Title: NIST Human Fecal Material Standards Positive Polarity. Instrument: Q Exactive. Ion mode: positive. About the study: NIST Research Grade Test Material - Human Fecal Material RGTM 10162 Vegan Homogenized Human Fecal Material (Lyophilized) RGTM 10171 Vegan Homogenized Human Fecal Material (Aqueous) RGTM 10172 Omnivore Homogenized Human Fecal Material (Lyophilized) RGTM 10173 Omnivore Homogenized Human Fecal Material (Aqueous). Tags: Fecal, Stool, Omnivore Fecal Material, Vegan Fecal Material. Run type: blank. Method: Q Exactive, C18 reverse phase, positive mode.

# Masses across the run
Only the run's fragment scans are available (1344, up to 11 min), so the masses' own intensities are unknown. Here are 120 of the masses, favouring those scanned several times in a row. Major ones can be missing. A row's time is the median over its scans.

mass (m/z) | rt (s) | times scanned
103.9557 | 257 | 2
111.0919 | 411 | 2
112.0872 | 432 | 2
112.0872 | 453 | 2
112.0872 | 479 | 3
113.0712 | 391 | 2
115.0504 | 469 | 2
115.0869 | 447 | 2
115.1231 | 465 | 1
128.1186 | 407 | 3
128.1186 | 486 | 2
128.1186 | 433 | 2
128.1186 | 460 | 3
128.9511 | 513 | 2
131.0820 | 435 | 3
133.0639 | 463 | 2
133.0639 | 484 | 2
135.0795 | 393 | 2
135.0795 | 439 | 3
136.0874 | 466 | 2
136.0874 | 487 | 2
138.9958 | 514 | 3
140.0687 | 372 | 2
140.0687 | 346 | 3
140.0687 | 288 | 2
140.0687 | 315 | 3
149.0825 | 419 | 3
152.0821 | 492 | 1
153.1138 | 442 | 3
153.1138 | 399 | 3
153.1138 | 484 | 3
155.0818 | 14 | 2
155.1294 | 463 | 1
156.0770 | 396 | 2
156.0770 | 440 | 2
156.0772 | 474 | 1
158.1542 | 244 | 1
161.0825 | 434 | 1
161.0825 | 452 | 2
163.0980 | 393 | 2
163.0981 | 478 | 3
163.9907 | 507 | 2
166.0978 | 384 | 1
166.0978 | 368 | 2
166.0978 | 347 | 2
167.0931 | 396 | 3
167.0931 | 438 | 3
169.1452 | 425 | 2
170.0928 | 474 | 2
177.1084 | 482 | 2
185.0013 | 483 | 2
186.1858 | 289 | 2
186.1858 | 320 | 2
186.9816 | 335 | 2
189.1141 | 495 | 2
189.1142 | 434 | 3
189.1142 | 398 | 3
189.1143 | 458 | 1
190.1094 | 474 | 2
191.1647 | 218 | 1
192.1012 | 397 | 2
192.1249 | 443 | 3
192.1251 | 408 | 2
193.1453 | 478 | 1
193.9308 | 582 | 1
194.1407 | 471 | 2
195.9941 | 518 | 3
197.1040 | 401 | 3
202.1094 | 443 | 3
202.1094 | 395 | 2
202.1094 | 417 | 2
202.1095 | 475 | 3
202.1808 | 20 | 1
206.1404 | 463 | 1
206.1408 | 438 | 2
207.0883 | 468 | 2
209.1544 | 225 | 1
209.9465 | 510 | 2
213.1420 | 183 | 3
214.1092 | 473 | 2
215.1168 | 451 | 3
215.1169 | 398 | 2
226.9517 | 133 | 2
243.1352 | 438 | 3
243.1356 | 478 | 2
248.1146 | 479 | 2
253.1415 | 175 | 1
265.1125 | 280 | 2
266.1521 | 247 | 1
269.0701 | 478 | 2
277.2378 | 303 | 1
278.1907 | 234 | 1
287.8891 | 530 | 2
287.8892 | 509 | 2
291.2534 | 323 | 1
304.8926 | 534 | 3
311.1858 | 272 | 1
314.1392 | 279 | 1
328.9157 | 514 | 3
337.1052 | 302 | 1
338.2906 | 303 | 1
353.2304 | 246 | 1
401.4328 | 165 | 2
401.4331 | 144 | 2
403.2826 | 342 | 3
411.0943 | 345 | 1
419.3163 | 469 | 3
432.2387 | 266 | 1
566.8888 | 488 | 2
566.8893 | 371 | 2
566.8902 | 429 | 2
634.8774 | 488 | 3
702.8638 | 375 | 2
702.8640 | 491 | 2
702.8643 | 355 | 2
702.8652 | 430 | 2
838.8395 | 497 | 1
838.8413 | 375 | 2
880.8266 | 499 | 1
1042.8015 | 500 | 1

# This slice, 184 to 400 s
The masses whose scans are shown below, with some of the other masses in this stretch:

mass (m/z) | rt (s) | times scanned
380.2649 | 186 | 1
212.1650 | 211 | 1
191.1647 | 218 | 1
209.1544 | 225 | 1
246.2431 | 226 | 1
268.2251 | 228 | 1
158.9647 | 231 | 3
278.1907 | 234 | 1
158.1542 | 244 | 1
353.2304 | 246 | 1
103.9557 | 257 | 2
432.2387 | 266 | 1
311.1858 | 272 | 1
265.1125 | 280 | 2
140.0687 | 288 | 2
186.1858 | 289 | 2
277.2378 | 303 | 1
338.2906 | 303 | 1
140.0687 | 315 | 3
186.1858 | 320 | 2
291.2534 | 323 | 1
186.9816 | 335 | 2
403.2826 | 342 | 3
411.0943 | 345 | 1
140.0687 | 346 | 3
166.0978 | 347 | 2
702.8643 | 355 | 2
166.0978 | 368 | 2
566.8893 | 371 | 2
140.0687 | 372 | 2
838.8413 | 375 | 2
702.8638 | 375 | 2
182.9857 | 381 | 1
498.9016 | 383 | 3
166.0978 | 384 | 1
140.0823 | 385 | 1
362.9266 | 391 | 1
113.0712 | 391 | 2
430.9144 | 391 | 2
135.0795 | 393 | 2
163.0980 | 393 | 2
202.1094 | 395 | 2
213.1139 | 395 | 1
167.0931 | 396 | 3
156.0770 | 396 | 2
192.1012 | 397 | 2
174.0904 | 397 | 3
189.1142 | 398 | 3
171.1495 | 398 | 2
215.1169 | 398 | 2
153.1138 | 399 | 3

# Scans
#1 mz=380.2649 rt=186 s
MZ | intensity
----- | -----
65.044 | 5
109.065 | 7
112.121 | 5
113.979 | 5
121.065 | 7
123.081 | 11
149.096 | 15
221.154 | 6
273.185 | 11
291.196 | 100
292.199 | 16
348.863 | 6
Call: Likely formula C18H34O7 ([M+NH4]+, ion C18H38NO7+). (p = 0.92).
Peaks:
- 109.065 = C7H9O+
- 121.065 = C8H9O+
- 123.081 = C8H11O+
- 149.096 = C10H13O+
- 291.196 = C18H27O3+

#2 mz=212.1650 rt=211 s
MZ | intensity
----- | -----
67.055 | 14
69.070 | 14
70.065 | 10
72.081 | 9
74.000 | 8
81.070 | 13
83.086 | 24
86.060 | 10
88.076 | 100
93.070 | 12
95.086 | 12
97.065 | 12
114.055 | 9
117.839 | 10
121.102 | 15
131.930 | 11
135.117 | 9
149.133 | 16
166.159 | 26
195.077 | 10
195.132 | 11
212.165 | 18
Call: Composition C12H22NO2+; not identified further. (p = 0.93).
Peaks:
- 67.055 = C5H7+ (loss of C7H15NO2)
- 69.070 = C5H9+ (loss of C7H13NO2)
- 70.065 = C4H8N+ (loss of C8H14O2)
- 72.081 = C4H10N+ (loss of C8H12O2)
- 81.070 = C6H9+ (loss of C6H13NO2)
- 83.086 = C6H11+ (loss of C6H11NO2)
- 86.060 = C4H8NO+ (loss of C8H14O)
- 88.076 = C4H10NO+ (loss of C8H12O)
- 93.070 = C7H9+ (loss of C5H13NO2)
- 95.086 = C7H11+ (loss of C5H11NO2)
- 97.065 = C6H9O+ (loss of C6H13NO)
- 114.055 = C5H8NO2+ (loss of C7H14)
- 121.102 = C9H13+ (loss of C3H9NO2)
- 135.117 = C10H15+ (loss of C2H7NO2)
- 149.133 = C11H17+ (loss of CH5NO2)
- 166.159 = C11H20N+ (loss of CH2O2)
- 212.165 = precursor
Possible structures for C12H21NO2 [M+H]+ (probability):
- 0.16 azacyclotridecane-2,13-dione, O=C1CCCCCCCCCCC(=O)N1
- 0.06 1-morpholin-4-yloct-7-en-1-one, C=CCCCCCC(=O)N1CCOCC1
- 0.04 N-(2-methylprop-2-enoyl)octanamide, C=C(C)C(=O)NC(=O)CCCCCCC
- 0.74 not listed

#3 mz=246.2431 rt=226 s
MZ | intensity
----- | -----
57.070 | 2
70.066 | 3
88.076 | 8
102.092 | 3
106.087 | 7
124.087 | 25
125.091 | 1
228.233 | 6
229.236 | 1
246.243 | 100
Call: Composition C14H32NO2+; not identified further. (p = 1.00). Class: Fatty Acyls.
Peaks:
- 57.070 = C4H9+ (loss of C10H23NO2)
- 228.233 = C14H30NO+ (loss of H2O)
- 246.243 = precursor

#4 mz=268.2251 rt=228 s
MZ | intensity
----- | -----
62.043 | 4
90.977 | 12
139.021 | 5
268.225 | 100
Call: Composition C14H31NNaO2+; not identified further. This ion alone may not settle the call.

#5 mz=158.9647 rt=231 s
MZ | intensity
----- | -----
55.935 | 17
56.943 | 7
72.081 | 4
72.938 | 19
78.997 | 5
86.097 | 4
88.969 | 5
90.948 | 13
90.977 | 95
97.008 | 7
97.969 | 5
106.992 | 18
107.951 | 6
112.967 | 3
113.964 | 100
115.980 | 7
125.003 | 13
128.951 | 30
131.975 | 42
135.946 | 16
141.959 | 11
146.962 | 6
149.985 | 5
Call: Likely salt cluster ion. (p = 0.80)

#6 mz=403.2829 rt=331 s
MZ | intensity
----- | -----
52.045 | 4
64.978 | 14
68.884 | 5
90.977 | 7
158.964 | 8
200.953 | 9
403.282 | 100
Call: Ion formula probably C23H40NaO4+. This ion alone may not settle the call.

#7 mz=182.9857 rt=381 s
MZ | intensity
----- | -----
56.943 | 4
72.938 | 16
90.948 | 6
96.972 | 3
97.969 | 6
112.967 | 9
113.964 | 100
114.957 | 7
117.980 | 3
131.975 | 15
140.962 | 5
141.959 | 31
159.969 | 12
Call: Likely inorganic or metal-containing ion. (p = 0.80)

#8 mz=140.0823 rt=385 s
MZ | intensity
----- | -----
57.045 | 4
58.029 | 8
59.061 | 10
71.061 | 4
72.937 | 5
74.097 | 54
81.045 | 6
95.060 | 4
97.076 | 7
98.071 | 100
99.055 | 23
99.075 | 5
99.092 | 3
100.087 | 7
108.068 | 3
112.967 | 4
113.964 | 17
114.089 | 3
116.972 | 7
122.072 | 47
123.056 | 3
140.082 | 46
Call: Likely formula C6H9N3O ([M+H]+, ion C6H10N3O+). (p = 0.89).
Peaks:
- 57.045 = C2H5N2+ (loss of C4H5NO)
- 58.029 = C2H4NO+ (loss of C4H6N2)
- 59.061 = C2H7N2+ (loss of C4H3NO)
- 81.045 = C4H5N2+ (loss of C2H5NO)
- 97.076 = C5H9N2+ (loss of HNCO)
- 98.071 = C4H8N3+ (loss of C2H2O)
- 99.055 = C4H7N2O+ (loss of C2H3N)
- 122.072 = C6H8N3+ (loss of H2O)
- 140.082 = precursor

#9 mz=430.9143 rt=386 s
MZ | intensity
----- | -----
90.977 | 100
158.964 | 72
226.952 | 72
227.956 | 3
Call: Likely salt cluster ion. (p = 0.84)

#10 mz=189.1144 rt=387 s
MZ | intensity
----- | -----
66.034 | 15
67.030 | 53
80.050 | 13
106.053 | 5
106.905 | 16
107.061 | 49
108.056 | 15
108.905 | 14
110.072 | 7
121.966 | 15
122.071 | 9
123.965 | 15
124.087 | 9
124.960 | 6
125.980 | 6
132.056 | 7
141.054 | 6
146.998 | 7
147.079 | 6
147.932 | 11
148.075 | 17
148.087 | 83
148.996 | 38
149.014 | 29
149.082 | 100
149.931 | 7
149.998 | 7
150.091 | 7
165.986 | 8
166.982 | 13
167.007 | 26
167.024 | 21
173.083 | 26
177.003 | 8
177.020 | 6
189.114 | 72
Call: Ion formula probably C10H13N4+. (p = 0.69).
Peaks:
- 66.034 = C4H4N+ (loss of C6H9N3)
- 67.030 = C3H3N2+ (loss of C7H10N2)
- 80.050 = C5H6N+ (loss of C5H7N3)
- 107.061 = C6H7N2+ (loss of C4H6N2)
- 108.056 = C5H6N3+ (loss of C5H7N)
- 110.072 = C5H8N3+ (loss of C5H5N)
- 122.071 = C6H8N3+ (loss of C4H5N)
- 124.087 = C6H10N3+ (loss of C4H3N)
- 132.056 = C7H6N3+ (loss of C3H7N)
- 148.075 = C7H8N4+•
- 148.087 = C8H10N3+ (loss of C2H3N)
- 149.082 = C7H9N4+ (loss of C3H4)
- 173.083 = C9H9N4+ (loss of CH4)
- 189.114 = precursor

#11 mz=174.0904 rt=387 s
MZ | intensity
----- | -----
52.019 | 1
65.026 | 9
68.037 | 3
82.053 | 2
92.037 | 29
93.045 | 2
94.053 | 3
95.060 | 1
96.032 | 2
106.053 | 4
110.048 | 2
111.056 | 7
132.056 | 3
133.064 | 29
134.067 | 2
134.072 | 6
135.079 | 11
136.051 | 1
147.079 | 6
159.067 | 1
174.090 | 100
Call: Precursor loses HCN to 147.079. Small ions: 134.072 C7H8N3+, 132.056 C7H6N3+. Formula: undetermined. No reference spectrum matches.

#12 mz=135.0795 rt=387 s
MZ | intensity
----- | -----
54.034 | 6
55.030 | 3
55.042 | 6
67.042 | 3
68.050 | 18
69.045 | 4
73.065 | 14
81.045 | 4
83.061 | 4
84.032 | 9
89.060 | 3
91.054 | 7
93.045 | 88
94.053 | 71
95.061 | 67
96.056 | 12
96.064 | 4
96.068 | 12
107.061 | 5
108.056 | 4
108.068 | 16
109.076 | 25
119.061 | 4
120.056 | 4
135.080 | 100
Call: Precursor loses HCN to 108.068. Small ions: 107.061 C6H7N2+, 96.056 C4H6N3+, 95.061 C5H7N2+, 93.045 C5H5N2+, 91.054 C7H7+, 73.065 C4H9O+, 68.050 C4H6N+. Formula: undetermined. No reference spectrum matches.

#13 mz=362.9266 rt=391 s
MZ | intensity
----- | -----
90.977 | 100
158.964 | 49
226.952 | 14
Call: Likely salt cluster ion. (p = 0.94)

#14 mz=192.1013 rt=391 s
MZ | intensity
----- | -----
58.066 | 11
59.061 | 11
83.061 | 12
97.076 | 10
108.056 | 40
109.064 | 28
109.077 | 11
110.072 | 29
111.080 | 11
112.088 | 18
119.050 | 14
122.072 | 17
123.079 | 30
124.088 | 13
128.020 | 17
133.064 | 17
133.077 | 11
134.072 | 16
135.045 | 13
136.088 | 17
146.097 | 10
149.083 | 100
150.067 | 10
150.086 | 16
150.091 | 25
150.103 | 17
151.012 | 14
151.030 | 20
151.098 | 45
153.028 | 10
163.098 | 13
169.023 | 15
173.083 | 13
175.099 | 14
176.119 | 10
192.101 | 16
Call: Precursor loses C2H2O to 150.091, CH2O2 to 146.097. Small ions: 163.098 C8H11N4+, 151.098 C7H11N4+, 150.103 C8H12N3+, 149.083 C7H9N4+, 146.097 C10H12N+, 136.088 C7H10N3+, 134.072 C7H8N3+, 133.077 C8H9N2+, 124.088 C6H10N3+, 122.072 C6H8N3+, 112.088 C5H10N3+, 97.076 C5H9N2+, 83.061 C4H7N2+, 59.061 C2H7N2+, 58.066 C3H8N+. Formula: undetermined. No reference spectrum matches.

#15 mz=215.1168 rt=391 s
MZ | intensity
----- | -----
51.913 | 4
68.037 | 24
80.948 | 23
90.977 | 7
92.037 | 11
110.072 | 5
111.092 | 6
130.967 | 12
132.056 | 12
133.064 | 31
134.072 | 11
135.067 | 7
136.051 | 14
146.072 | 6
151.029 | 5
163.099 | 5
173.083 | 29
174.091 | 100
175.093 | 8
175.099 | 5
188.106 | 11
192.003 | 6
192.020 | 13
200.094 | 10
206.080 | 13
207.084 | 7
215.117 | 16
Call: Precursor loses HCN to 188.106. Small ions: 173.083 C9H9N4+, 163.099 C8H11N4+, 146.072 C8H8N3+, 111.092 C6H11N2+. Formula: undetermined. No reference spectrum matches.

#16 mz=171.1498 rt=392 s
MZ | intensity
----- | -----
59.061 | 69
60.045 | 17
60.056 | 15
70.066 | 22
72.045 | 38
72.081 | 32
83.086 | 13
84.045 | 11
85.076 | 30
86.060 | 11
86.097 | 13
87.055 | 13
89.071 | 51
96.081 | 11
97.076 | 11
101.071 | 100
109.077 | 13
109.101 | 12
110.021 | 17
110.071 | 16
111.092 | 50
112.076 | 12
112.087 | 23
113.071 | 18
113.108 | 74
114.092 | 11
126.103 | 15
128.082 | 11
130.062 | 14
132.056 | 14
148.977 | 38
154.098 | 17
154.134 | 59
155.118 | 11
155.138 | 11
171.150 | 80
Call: Likely formula C9H18N2O ([M+H]+, ion C9H19N2O+). (p = 0.87).
Peaks:
- 59.061 = C2H7N2+ (loss of C7H12O)
- 60.045 = C2H6NO+ (loss of C7H13N)
- 70.066 = C4H8N+ (loss of C5H11NO)
- 72.045 = C3H6NO+ (loss of C6H13N)
- 72.081 = C4H10N+ (loss of C5H9NO)
- 83.086 = C6H11+ (loss of C3H8N2O)
- 84.045 = C4H6NO+ (loss of C5H13N)
- 85.076 = C4H9N2+ (loss of C5H10O)
- 86.060 = C4H8NO+ (loss of C5H11N)
- 86.097 = C5H12N+ (loss of C4H7NO)
- 87.055 = C3H7N2O+ (loss of C6H12)
- 89.071 = C3H9N2O+ (loss of C6H10)
- 96.081 = C6H10N+ (loss of C3H9NO)
- 97.076 = C5H9N2+ (loss of C4H10O)
- 101.071 = C4H9N2O+ (loss of C5H10)
- 109.077 = C6H9N2+
- 109.101 = C8H13+ (loss of CH6N2O)
- 111.092 = C6H11N2+ (loss of C3H8O)
- 112.076 = C6H10NO+ (loss of C3H9N)
- 113.071 = C5H9N2O+ (loss of C4H10)
- 113.108 = C6H13N2+ (loss of C3H6O)
- 114.092 = C6H12NO+ (loss of C3H7N)
- 155.118 = C8H15N2O+ (loss of CH4)
- 171.150 = precursor

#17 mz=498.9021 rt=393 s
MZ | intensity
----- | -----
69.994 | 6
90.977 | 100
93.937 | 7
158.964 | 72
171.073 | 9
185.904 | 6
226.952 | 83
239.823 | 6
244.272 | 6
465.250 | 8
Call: Likely salt cluster ion. (p = 0.96)

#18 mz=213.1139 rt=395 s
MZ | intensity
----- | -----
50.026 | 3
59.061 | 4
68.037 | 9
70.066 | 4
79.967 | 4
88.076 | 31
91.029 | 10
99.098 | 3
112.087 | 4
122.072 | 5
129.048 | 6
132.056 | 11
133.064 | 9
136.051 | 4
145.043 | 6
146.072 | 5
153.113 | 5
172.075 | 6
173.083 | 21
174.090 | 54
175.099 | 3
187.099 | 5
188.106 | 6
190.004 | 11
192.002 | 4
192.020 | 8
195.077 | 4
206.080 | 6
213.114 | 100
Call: Small ions: 173.083 C9H9N4+, 146.072 C8H8N3+, 132.056 C7H6N3+, 91.029 C5H3N2+, 70.066 C4H8N+, 59.061 C2H7N2+. Formula: undetermined. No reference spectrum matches.

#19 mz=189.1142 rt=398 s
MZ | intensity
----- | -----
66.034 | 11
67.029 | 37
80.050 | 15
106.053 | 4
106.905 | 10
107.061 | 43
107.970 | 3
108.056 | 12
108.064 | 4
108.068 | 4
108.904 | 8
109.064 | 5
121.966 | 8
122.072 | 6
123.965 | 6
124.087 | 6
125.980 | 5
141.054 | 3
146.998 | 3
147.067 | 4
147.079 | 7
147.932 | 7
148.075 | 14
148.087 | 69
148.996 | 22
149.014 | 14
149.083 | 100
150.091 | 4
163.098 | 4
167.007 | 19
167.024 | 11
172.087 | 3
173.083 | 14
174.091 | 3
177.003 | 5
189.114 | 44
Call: Ion formula probably C10H13N4+. (p = 0.69).
Peaks:
- 66.034 = C4H4N+ (loss of C6H9N3)
- 67.029 = C3H3N2+ (loss of C7H10N2)
- 80.050 = C5H6N+ (loss of C5H7N3)
- 107.061 = C6H7N2+ (loss of C4H6N2)
- 108.056 = C5H6N3+ (loss of C5H7N)
- 122.072 = C6H8N3+ (loss of C4H5N)
- 124.087 = C6H10N3+ (loss of C4H3N)
- 147.067 = C7H7N4+ (loss of C3H6)
- 148.075 = C7H8N4+•
- 148.087 = C8H10N3+ (loss of C2H3N)
- 149.083 = C7H9N4+ (loss of C3H4)
- 163.098 = C8H11N4+ (loss of C2H2)
- 173.083 = C9H9N4+ (loss of CH4)
- 189.114 = precursor

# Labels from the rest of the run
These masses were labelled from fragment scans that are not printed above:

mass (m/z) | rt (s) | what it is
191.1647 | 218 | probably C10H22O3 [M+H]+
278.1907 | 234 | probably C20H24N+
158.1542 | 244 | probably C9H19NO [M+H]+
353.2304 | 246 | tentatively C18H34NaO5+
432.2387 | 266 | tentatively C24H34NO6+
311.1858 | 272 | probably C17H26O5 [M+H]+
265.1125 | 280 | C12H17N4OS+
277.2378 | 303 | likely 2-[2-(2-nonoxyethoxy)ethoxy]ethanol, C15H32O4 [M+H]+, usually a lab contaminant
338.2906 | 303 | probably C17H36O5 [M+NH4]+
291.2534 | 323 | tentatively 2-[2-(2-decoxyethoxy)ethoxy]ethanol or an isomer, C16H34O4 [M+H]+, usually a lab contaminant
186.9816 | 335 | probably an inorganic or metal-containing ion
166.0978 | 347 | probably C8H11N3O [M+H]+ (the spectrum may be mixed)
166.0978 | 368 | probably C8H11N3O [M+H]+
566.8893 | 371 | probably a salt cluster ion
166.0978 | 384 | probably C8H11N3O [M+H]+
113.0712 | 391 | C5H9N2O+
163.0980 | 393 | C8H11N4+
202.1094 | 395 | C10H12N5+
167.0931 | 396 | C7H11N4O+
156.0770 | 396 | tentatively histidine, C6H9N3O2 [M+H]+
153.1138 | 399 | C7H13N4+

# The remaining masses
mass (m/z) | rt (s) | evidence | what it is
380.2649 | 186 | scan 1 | probably C18H34O7 [M+NH4]+
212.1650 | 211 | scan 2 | C12H22NO2+
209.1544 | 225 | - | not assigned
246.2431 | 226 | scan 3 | C14H32NO2+
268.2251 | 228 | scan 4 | probably C14H31NNaO2+
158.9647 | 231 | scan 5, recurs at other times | probably a salt cluster ion (perhaps background, or a peak's tail)
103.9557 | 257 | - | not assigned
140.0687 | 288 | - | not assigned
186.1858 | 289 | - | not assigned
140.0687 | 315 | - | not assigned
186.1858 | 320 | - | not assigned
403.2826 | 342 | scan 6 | tentatively C23H40NaO4+
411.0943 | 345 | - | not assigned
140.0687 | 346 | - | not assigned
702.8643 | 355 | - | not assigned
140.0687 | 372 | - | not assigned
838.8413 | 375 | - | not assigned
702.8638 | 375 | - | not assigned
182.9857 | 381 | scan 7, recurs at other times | probably an inorganic or metal-containing ion (perhaps background, or a peak's tail)
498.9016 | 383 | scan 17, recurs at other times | probably a salt cluster ion (perhaps background, or a peak's tail)
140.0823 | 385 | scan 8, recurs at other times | probably C6H9N3O [M+H]+ (perhaps background, or a peak's tail)
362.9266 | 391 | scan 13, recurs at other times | probably a salt cluster ion (perhaps background, or a peak's tail)
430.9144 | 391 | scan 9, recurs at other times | probably a salt cluster ion (perhaps background, or a peak's tail)
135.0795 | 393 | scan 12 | not assigned
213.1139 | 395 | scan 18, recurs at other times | not assigned (perhaps background, or a peak's tail)
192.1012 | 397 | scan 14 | not assigned
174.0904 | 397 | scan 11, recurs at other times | not assigned (perhaps background, or a peak's tail)
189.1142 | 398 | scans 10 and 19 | tentatively C10H13N4+
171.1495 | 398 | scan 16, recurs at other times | probably C9H18N2O [M+H]+ (perhaps background, or a peak's tail)
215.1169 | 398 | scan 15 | not assigned